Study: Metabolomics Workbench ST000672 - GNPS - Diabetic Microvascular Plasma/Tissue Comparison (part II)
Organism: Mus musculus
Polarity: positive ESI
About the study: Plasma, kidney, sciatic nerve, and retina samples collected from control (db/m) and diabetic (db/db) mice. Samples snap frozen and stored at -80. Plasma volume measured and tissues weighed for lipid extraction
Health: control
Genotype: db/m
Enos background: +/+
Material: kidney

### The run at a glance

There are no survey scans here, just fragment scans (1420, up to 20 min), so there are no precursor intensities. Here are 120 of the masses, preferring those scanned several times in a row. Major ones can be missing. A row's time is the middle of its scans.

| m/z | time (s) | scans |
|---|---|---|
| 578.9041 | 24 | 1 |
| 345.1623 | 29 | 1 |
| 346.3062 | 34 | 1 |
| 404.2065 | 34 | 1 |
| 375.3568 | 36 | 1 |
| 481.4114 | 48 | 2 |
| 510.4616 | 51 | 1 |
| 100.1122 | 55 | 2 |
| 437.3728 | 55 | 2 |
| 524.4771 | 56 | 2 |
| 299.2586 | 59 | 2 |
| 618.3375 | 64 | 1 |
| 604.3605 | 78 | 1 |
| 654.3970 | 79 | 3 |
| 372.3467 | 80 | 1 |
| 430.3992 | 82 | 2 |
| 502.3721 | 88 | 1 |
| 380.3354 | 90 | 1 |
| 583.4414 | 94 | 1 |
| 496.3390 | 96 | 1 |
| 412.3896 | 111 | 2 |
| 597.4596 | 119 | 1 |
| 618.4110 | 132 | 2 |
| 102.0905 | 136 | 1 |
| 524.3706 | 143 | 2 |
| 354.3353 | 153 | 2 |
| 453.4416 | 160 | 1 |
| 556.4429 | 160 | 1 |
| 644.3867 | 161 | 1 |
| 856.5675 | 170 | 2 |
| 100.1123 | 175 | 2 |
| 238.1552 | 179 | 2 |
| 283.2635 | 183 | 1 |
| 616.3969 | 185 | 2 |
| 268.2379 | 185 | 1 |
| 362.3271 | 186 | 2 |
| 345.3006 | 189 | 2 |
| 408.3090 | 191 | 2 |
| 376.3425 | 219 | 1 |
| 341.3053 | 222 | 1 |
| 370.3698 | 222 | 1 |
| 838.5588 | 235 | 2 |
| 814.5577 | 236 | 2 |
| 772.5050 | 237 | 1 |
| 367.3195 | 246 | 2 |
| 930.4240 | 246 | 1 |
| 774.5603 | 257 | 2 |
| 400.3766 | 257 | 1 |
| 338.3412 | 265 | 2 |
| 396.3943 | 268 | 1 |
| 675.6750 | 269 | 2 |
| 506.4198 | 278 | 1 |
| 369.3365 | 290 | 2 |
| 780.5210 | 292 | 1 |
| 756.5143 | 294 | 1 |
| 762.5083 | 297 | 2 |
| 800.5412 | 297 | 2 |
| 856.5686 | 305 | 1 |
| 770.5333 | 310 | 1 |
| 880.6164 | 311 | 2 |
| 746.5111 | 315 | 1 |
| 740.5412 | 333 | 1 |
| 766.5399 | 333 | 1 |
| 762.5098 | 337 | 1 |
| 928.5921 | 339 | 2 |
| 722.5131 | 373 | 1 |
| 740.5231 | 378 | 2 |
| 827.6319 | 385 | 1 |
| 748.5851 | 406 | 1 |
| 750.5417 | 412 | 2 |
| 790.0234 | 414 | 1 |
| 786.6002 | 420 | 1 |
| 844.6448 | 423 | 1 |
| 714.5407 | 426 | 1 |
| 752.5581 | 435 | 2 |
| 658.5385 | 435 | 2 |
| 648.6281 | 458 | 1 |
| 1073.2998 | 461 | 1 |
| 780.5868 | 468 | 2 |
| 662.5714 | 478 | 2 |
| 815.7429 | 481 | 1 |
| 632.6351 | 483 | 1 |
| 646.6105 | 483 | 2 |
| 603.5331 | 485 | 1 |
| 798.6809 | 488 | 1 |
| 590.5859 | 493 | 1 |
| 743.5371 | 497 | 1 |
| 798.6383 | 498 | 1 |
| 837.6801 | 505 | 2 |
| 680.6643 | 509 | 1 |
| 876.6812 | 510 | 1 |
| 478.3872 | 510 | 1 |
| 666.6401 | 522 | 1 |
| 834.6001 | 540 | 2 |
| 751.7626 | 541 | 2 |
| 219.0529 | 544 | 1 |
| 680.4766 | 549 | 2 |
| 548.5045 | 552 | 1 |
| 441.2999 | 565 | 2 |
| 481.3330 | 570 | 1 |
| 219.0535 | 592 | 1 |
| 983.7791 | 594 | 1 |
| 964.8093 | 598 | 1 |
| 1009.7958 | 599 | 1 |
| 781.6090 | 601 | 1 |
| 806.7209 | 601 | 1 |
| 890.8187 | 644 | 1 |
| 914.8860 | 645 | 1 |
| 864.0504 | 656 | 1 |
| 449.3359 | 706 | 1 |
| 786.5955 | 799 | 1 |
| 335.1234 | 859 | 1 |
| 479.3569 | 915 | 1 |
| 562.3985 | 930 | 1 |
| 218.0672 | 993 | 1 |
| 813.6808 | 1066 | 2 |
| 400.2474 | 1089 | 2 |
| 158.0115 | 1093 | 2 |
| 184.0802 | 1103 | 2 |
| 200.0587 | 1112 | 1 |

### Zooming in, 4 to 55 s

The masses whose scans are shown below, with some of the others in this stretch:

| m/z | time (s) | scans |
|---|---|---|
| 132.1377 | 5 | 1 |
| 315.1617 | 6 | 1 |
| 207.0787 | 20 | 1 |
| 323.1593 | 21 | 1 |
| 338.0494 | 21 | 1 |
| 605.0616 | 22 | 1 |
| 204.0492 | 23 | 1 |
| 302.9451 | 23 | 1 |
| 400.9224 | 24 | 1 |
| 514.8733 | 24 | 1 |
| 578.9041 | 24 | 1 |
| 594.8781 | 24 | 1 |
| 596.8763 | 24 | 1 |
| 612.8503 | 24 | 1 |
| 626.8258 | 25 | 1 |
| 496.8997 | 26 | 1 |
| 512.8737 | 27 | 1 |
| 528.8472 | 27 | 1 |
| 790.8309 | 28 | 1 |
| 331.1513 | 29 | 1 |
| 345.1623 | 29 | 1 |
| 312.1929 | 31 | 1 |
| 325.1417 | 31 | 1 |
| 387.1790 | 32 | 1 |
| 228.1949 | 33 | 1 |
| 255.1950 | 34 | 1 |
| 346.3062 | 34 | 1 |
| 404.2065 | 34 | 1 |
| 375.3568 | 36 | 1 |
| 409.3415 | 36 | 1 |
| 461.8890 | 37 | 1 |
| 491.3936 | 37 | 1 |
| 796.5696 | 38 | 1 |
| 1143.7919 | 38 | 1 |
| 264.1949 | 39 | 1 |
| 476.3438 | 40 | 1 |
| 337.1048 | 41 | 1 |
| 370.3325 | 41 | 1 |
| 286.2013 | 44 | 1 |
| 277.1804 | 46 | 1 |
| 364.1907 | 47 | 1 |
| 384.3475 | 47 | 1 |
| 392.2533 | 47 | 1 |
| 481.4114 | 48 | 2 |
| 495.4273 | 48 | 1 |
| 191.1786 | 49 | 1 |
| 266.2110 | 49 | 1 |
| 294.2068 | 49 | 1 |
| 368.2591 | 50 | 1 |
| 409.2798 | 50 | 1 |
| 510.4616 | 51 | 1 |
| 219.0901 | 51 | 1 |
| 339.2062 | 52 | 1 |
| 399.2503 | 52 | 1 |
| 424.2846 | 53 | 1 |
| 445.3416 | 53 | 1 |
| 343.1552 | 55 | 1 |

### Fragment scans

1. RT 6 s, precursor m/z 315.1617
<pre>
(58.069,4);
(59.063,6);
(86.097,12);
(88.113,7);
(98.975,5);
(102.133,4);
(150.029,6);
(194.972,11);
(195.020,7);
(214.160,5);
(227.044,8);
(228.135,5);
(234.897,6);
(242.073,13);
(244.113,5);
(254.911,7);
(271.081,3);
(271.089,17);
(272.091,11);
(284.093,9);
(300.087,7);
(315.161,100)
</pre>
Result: Best ion formula, uncertain: C19H24ClN2+.

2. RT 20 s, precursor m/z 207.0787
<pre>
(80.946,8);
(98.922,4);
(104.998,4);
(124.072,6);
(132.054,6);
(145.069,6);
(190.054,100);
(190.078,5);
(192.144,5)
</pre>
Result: Losses from the precursor: NH3 to 190.054. Candidate ion formulas, none certain: C7H15N2O3S+ 0.73. Top candidate: [M+H]+ of C7H14N2O3S. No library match.

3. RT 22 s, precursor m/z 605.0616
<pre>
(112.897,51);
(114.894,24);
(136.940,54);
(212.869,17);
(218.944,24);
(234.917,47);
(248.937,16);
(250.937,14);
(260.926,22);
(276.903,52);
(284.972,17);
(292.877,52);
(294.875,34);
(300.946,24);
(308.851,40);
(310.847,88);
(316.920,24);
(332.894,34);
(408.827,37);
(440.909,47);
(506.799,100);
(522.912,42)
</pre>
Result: Likely inorganic or metal-containing ion.

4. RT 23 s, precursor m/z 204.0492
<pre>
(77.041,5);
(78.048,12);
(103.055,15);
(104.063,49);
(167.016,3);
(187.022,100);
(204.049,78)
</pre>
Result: [M+H]+, C8H10FNO2S, NCCc1ccc(S(=O)(=O)F)cc1, 4-(2-Aminoethyl)benzenesulfonyl fluoride [level 2].
Assigned peaks:
- m/z 77.041 C3H6FO+
- m/z 187.022 C8H8FO2S+
- m/z 204.049 precursor

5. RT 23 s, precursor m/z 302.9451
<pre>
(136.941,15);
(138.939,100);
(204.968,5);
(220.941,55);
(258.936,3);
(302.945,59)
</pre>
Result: Likely inorganic or metal-containing ion.

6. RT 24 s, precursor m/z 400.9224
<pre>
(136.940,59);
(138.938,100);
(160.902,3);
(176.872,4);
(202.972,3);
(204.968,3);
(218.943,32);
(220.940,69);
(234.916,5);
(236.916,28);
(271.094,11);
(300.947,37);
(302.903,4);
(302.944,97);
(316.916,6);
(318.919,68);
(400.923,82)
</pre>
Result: Likely inorganic or metal-containing ion.

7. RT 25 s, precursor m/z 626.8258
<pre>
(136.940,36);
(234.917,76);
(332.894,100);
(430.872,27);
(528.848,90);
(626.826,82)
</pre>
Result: Likely inorganic or metal-containing ion.

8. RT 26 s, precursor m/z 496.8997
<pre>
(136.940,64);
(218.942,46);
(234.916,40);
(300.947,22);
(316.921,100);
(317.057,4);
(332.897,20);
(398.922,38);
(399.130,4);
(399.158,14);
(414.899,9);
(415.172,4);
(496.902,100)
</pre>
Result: Likely inorganic or metal-containing ion.

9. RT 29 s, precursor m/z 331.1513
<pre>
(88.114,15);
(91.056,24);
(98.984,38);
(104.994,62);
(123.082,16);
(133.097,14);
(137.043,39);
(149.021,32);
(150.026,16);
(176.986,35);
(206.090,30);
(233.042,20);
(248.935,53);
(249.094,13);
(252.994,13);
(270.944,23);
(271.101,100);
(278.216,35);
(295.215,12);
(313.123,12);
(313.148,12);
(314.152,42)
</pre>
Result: By mass alone: 133.097 C5H13N2O2+, 123.082 C8H11O+. No formula scored well. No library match.

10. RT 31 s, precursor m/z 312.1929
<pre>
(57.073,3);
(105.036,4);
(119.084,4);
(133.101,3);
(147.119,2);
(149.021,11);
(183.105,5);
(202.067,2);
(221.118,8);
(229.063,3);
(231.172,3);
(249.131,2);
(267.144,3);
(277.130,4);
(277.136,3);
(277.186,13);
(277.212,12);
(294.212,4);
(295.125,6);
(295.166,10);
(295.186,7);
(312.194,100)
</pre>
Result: Composition C18H27NNaO2+; not identified further. Another ion of the same compound would help confirm this.

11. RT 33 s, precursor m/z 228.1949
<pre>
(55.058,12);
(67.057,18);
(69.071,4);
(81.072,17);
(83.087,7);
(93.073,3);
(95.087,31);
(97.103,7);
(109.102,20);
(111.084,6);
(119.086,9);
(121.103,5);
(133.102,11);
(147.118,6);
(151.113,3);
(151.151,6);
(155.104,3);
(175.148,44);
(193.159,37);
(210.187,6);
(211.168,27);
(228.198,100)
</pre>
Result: Composition C13H26NO2+; not identified further.
Assigned peaks:
- m/z 69.071 C5H9+
- m/z 95.087 C7H11+
- m/z 109.102 C8H13+
- m/z 119.086 C9H11+
- m/z 133.102 C10H13+
- m/z 147.118 C11H15+
- m/z 151.113 C10H15O+
- m/z 175.148 C13H19+
- m/z 193.159 C13H21O+
- m/z 210.187 C13H24NO+
- m/z 228.198 precursor

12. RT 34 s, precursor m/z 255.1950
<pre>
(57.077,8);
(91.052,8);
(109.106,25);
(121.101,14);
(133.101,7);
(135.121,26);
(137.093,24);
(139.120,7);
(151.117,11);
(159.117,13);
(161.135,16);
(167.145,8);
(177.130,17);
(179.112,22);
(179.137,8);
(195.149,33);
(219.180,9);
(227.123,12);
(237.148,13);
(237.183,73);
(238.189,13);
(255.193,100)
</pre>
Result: No formula scored well. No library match.

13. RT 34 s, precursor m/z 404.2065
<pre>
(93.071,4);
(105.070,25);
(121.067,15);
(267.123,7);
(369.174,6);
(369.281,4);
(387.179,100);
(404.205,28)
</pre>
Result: Likely formula C22H26O6 ([M+NH4]+, ion C22H30NO6+).
Chance of each structure for C22H26O6 [M+NH4]+:
- 0.47 Cc1ccc(C2OC3COC(c4ccc(C)cc4)OC3C(C(O)CO)O2)cc1
- 0.06 Cc1cccc(C2OC3COC(c4cccc(C)c4)OC3C(C(O)CO)O2)c1
- 0.05 Cc1ccccc1C1OC2COC(c3ccccc3C)OC2C(C(O)CO)O1
- 0.04 Cc1ccc(C2OCC(C3OC(c4ccc(C)cc4)OC3C(O)CO)O2)cc1
- 0.38 other
Assigned peaks:
- m/z 93.071 C7H9+
- m/z 105.070 C8H9+
- m/z 267.123 C14H19O5+
- m/z 387.179 C22H27O6+
- m/z 404.205 precursor

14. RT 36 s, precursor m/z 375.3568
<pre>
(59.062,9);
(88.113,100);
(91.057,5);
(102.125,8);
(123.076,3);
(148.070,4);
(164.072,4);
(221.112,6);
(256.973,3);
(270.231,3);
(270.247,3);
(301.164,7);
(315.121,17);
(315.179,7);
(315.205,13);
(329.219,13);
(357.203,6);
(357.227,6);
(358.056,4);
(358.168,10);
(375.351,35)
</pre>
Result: By mass alone: 88.113 C5H14N+, 59.062 C2H7N2+. No formula scored well. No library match.

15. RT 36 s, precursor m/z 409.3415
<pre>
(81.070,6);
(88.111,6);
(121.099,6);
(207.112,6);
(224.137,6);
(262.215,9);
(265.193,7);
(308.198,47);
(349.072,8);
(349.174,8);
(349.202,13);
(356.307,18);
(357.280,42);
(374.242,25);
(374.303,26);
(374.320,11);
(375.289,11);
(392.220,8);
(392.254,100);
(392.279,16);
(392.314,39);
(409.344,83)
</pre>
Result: Best ion formula, uncertain: C24H45N2O3+.

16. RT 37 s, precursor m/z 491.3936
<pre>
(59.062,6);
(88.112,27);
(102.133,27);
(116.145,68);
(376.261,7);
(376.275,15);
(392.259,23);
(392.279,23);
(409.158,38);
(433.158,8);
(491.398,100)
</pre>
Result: By mass alone: 116.145 C7H18N+, 88.112 C5H14N+. No formula scored well. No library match.

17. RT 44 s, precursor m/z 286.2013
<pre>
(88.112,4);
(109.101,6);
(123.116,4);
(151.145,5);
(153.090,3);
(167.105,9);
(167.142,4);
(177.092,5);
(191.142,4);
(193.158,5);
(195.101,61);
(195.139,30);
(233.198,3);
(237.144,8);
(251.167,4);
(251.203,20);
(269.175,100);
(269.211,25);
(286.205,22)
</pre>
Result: Likely formula C15H24O4 ([M+NH4]+, ion C15H28NO4+).
Assigned peaks:
- m/z 109.101 C8H13+
- m/z 193.158 C13H21O+
- m/z 195.139 C12H19O2+
- m/z 269.175 C15H25O4+
- m/z 286.205 precursor

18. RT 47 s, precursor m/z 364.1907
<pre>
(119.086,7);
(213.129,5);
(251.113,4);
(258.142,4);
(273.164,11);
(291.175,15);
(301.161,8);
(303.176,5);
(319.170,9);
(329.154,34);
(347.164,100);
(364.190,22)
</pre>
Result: Composition C23H26NO3+; not identified further.
Assigned peaks:
- m/z 119.086 C9H11+
- m/z 213.129 C15H17O+
- m/z 273.164 C21H21+
- m/z 291.175 C21H23O+
- m/z 301.161 C22H21O+
- m/z 303.176 C22H23O+
- m/z 319.170 C22H23O2+
- m/z 329.154 C23H21O2+
- m/z 347.164 C23H23O3+
- m/z 364.190 precursor

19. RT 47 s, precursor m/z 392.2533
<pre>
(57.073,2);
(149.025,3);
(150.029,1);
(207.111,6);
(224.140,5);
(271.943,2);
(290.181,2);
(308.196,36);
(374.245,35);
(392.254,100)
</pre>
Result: Likely formula C21H33N3O4 ([M+H]+, ion C21H34N3O4+).
Chance of each structure for C21H33N3O4 [M+H]+:
- 0.04 CC(C)(C)C(=O)Nc1cc(NC(=O)C(C)(C)C)c(O)c(NC(=O)C(C)(C)C)c1 (in silico)
- 0.04 CC(C)CC(=O)Nc1cc(NC(=O)CC(C)C)c(O)c(NC(=O)CC(C)C)c1 (in silico)
- 0.03 CCCCC(=O)Nc1cc(NC(=O)CCCC)c(O)c(NC(=O)CCCC)c1 (in silico)
- 0.89 other
Assigned peaks:
- m/z 149.025 C8H5O3+
- m/z 224.140 C11H18N3O2+
- m/z 308.196 C16H26N3O3+
- m/z 374.245 C21H32N3O3+
- m/z 392.254 precursor

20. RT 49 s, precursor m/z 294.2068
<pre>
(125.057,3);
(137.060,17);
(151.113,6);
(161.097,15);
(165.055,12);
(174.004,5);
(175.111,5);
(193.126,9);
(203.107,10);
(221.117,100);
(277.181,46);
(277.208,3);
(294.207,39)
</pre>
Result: Composition C17H28NO3+; not identified further.
Assigned peaks:
- m/z 137.060 C8H9O2+
- m/z 151.113 C10H15O+
- m/z 161.097 C11H13O+
- m/z 165.055 C9H9O3+
- m/z 221.117 C13H17O3+
- m/z 277.181 C17H25O3+
- m/z 294.207 precursor

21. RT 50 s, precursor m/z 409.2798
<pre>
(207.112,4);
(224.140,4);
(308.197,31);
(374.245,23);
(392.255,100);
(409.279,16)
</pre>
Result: Appears at about the same time as scan 19, and the two masses fit one molecule, C21H33N3O4, as [M+H]+ there and [M+NH4]+ here. So this ion is probably C21H37N4O4+.
Assigned peaks:
- m/z 224.140 C11H18N3O2+
- m/z 308.197 C16H26N3O3+
- m/z 374.245 C21H32N3O3+
- m/z 392.255 C21H34N3O4+
- m/z 409.279 precursor

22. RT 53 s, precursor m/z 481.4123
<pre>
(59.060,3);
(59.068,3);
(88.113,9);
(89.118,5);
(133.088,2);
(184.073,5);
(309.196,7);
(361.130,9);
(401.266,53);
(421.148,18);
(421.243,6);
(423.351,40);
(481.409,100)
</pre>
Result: By mass alone: 88.113 C5H14N+, 59.060 C2H7N2+. No formula scored well. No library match.

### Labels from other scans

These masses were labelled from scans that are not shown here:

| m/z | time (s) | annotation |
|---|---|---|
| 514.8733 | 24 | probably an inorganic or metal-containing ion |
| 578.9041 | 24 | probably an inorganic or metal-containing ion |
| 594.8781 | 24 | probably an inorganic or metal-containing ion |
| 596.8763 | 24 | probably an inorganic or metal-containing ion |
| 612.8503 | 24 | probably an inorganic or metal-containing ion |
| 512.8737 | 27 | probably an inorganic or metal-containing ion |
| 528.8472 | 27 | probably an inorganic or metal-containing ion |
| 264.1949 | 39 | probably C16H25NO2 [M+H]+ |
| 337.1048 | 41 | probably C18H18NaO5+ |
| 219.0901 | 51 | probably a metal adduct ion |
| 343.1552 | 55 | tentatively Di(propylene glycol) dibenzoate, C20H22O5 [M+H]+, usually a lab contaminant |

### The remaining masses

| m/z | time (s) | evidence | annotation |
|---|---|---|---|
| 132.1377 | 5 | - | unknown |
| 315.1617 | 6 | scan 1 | tentatively C19H24ClN2+ |
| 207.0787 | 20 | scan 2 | unknown |
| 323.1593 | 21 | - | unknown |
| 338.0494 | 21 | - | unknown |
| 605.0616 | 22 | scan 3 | probably an inorganic or metal-containing ion |
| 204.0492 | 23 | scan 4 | putatively 4-(2-Aminoethyl)benzenesulfonyl fluoride, C8H10FNO2S [M+H]+, usually a lab contaminant |
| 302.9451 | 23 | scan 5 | probably an inorganic or metal-containing ion |
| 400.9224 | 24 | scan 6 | probably an inorganic or metal-containing ion |
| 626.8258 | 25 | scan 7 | probably an inorganic or metal-containing ion |
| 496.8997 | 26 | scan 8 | probably an inorganic or metal-containing ion |
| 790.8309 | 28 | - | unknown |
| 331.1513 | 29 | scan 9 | unknown |
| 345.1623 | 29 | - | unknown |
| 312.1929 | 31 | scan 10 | probably C18H27NNaO2+ |
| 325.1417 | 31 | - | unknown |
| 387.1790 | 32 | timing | probably [M+H]+ of the molecule that gives 404.2065 (C22H26O6) |
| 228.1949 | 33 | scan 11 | C13H26NO2+ |
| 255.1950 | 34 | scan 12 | unknown |
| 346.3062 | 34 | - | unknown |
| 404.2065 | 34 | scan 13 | probably C22H26O6 [M+NH4]+ |
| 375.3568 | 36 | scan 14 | unknown |
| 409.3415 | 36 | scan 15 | tentatively C24H45N2O3+ |
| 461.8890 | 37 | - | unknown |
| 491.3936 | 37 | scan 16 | unknown |
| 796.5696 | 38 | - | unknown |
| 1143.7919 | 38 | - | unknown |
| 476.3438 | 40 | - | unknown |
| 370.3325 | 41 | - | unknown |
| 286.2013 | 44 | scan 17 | probably C15H24O4 [M+NH4]+ |
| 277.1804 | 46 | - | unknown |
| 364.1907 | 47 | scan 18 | C23H26NO3+ |
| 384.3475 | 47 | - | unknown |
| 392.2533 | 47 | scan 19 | probably C21H33N3O4 [M+H]+ |
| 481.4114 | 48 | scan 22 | unknown |
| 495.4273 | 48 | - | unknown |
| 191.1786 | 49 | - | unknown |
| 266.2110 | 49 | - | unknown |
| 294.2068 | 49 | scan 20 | C17H28NO3+ |
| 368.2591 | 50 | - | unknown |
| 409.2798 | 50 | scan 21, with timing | probably [M+NH4]+ of the molecule that gives 392.2533 (C21H33N3O4) |
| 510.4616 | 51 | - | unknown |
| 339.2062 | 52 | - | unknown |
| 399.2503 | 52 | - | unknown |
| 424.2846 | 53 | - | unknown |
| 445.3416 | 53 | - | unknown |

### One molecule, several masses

- At 34 s, 2 masses probably come from one molecule, C22H26O6: 404.2065 [M+NH4]+ and 387.1790 [M+H]+.
- At 47 s, 2 masses probably come from one molecule, C21H33N3O4: 392.2533 [M+H]+ and 409.2798 [M+NH4]+.